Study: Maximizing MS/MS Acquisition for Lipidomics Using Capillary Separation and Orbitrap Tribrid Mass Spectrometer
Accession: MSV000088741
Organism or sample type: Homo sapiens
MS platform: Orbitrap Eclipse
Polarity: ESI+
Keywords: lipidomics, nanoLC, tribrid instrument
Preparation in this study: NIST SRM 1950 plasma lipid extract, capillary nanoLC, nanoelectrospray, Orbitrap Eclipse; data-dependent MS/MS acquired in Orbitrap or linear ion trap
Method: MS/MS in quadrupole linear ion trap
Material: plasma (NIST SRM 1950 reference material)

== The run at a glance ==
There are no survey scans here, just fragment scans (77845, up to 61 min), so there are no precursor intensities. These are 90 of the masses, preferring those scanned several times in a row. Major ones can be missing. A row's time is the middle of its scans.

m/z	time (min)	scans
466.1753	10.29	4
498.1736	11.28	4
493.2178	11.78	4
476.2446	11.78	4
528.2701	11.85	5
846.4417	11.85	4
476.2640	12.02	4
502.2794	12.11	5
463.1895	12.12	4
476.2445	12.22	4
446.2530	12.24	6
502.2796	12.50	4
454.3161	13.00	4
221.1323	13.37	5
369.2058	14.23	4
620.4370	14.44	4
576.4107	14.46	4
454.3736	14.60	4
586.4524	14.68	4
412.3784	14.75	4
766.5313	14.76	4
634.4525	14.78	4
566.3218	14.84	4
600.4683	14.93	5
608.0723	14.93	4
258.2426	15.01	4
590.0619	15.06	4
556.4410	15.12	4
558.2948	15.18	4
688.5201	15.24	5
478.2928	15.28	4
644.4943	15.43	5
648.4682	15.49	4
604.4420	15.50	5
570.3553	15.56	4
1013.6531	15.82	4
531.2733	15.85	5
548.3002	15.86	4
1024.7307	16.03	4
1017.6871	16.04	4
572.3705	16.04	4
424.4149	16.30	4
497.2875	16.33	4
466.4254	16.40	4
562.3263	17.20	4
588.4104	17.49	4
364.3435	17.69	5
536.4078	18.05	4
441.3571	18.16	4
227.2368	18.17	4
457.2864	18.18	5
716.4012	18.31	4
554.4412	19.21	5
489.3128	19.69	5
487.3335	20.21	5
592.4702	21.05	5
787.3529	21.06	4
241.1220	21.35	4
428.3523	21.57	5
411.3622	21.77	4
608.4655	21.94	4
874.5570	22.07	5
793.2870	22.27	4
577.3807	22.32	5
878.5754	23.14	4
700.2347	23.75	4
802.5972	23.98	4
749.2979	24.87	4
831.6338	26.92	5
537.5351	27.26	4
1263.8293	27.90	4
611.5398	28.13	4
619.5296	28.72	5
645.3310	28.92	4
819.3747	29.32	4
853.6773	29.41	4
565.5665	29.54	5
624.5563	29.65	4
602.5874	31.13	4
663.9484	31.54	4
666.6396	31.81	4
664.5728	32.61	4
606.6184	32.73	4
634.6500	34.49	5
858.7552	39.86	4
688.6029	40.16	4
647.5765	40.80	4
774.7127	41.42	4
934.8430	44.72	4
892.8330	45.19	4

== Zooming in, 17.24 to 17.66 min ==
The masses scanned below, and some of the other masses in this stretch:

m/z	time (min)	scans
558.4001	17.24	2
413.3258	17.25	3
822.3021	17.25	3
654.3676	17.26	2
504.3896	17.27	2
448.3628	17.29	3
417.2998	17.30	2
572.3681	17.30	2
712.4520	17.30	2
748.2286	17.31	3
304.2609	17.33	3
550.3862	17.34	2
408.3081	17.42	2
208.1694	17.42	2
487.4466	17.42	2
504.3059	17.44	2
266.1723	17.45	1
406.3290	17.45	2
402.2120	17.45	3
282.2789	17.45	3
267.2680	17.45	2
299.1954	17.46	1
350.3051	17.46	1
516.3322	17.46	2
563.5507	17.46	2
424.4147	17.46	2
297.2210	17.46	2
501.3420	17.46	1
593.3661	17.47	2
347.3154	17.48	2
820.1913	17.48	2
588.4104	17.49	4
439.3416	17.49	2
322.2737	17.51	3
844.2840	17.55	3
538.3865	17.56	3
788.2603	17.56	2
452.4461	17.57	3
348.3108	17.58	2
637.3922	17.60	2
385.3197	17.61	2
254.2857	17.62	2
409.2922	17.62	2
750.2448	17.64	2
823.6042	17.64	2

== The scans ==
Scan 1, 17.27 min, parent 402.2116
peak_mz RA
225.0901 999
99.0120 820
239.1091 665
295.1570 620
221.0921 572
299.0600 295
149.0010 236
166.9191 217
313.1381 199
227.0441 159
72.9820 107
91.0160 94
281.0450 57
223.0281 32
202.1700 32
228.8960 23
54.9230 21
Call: Reads as siloxane background ion. A better scan would help confirm this.

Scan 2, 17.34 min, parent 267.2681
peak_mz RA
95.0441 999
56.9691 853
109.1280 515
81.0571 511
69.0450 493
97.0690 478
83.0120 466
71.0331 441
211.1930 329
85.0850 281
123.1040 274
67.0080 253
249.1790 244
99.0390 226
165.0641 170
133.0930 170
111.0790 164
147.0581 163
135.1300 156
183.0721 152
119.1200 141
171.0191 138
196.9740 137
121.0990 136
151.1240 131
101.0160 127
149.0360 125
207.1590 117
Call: Not annotated.

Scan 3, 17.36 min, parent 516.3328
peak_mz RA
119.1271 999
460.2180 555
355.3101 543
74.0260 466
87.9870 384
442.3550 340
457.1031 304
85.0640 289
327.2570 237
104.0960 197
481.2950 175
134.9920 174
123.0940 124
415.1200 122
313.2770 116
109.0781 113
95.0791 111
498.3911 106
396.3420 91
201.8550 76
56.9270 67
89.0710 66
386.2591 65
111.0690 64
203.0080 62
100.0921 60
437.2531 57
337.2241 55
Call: Neutral losses: H2O + NH3 to 481.2950.

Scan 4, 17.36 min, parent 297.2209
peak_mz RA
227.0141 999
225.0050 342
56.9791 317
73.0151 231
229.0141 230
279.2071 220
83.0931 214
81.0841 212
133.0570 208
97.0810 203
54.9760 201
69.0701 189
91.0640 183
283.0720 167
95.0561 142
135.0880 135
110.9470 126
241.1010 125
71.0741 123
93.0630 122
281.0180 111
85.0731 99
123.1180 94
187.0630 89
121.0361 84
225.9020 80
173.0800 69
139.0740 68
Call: Unknown.

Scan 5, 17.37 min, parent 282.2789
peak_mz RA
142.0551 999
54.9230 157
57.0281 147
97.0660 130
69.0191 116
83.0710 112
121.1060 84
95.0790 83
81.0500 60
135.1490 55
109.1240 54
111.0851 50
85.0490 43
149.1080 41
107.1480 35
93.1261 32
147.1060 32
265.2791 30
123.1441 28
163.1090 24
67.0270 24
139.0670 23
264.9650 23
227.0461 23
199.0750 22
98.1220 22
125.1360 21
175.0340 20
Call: Best ion formula, uncertain: C18H36NO+. A better scan would help confirm this. Much of the strong signal is not assigned to this ion.

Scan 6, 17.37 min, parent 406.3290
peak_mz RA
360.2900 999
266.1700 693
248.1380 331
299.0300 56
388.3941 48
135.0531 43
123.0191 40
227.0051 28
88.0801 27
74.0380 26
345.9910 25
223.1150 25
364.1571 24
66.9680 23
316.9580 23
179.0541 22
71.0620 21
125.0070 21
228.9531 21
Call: Best ion formula, uncertain: C23H45NNaO3+. Another ion of the same compound would help confirm this.

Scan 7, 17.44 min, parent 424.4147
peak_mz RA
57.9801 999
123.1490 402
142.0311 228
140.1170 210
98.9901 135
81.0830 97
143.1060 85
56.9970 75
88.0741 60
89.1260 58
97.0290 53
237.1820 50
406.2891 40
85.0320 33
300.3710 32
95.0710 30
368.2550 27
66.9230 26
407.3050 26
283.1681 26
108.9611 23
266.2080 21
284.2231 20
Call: Best ion formula, uncertain: C27H54NO2+. A better scan would help confirm this. Much of the strong signal is not assigned to this ion.

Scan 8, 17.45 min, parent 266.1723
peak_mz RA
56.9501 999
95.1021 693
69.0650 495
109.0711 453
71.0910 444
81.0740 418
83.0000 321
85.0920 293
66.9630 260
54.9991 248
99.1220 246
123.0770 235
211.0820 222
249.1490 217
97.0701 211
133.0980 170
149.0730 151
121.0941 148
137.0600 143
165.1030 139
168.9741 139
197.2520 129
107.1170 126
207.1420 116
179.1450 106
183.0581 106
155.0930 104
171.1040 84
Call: Best ion formula, uncertain: C13H25NNaO3+. Another ion of the same compound would help confirm this. Much of the strong signal is not assigned to this ion.

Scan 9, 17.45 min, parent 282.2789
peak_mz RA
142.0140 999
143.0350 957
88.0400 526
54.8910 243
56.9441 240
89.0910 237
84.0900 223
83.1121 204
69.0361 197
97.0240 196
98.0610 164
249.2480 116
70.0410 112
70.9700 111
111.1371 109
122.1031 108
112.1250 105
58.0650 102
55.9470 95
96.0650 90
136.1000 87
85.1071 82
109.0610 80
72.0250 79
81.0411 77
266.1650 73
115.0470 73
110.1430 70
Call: Best ion formula, uncertain: C18H36NO+. Much of the strong signal is not assigned to this ion.

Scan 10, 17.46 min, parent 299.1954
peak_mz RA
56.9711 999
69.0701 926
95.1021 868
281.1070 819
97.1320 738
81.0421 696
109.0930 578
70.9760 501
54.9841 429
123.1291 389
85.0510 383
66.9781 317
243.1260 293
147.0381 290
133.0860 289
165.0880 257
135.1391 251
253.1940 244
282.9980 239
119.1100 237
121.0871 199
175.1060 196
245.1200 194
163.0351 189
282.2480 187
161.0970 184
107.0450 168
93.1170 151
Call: No annotation.

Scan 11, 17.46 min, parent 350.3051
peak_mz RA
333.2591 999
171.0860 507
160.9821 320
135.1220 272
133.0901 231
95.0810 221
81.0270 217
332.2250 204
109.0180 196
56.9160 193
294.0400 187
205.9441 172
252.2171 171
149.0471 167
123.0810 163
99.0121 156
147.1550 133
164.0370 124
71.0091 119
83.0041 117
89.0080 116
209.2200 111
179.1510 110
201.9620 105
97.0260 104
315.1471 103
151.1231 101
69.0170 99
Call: Best ion formula, uncertain: C22H40NO2+.

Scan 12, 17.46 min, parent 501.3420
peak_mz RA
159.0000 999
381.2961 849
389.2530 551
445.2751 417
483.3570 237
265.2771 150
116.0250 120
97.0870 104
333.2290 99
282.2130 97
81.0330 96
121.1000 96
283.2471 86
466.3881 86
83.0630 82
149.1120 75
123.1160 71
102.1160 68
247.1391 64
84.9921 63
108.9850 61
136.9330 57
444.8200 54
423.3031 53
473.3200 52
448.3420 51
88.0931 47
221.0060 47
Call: Unassigned.

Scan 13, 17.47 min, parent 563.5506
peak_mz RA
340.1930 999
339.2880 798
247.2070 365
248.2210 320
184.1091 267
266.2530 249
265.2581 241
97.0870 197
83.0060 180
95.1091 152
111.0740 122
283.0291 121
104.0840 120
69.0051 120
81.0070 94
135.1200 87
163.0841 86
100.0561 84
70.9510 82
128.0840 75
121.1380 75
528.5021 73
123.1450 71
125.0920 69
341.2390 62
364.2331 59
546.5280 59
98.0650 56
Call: Ion formula C36H71N2O2+; adduct and structure open. A better scan would help confirm this. Much of the strong signal is not assigned to this ion.

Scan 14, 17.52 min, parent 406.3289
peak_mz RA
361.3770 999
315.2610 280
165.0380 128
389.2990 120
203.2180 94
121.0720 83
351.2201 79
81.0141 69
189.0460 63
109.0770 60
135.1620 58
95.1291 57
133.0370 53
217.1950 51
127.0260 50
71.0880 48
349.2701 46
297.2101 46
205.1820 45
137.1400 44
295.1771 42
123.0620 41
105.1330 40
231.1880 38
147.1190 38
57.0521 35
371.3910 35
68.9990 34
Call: Best ion formula, uncertain: C23H45NNaO3+. Another ion of the same compound would help confirm this. Much of the strong signal is not assigned to this ion.

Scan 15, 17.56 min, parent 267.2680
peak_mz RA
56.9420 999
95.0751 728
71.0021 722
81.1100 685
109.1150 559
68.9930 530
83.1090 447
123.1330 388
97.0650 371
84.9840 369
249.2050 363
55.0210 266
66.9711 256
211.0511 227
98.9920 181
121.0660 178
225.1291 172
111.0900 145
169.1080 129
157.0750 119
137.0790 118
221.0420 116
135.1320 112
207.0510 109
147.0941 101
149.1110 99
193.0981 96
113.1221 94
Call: Unknown.

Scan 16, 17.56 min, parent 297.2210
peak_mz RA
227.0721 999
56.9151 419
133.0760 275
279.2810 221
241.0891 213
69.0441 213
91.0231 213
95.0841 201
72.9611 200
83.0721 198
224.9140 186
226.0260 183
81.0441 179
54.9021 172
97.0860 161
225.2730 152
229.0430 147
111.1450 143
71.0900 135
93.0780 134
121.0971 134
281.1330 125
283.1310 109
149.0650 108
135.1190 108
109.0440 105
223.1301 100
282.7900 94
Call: Not annotated.

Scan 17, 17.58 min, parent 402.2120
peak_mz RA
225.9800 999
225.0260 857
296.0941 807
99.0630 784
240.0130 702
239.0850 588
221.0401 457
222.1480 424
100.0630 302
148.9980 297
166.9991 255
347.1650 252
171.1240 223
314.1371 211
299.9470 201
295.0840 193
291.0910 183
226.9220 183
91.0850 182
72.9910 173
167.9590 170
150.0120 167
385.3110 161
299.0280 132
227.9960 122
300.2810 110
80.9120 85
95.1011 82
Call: Reads as siloxane background ion. A better scan would help confirm this.

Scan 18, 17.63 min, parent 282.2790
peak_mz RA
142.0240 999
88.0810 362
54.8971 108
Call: Best ion formula, uncertain: C18H36NO+. Much of the strong signal is not assigned to this ion.

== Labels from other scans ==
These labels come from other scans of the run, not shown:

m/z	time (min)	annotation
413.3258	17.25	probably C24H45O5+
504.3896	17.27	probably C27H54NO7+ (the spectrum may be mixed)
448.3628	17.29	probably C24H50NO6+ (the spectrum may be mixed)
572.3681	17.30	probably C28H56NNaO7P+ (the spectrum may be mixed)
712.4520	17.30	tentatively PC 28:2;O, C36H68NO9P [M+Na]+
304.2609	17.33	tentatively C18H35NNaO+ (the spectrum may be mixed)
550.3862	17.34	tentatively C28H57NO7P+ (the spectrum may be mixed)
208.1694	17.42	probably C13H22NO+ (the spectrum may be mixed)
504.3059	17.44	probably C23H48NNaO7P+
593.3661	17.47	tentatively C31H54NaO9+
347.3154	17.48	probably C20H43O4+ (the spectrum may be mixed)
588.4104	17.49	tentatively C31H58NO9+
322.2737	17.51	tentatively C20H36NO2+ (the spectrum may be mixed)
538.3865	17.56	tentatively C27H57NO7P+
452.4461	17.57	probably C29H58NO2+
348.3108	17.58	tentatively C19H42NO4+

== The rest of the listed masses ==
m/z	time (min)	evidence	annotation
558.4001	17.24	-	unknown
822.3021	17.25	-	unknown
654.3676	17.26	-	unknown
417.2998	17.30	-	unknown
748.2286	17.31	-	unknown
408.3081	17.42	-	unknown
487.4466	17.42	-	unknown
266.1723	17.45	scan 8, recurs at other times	tentatively C13H25NNaO3+ (the spectrum may be mixed) (perhaps background, or a peak's tail)
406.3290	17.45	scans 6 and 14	tentatively C23H45NNaO3+
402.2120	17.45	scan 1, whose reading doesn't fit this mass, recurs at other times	unknown (perhaps background, or a peak's tail)
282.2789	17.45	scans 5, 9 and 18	tentatively C18H36NO+ (the spectrum may be mixed)
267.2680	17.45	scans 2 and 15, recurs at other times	unknown (perhaps background, or a peak's tail)
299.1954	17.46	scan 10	unknown
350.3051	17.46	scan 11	tentatively C22H40NO2+
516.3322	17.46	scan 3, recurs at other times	unknown (perhaps background, or a peak's tail)
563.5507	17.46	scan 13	probably C36H71N2O2+ (the spectrum may be mixed)
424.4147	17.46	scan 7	tentatively C27H54NO2+ (the spectrum may be mixed)
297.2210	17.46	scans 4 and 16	unknown
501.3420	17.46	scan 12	unknown
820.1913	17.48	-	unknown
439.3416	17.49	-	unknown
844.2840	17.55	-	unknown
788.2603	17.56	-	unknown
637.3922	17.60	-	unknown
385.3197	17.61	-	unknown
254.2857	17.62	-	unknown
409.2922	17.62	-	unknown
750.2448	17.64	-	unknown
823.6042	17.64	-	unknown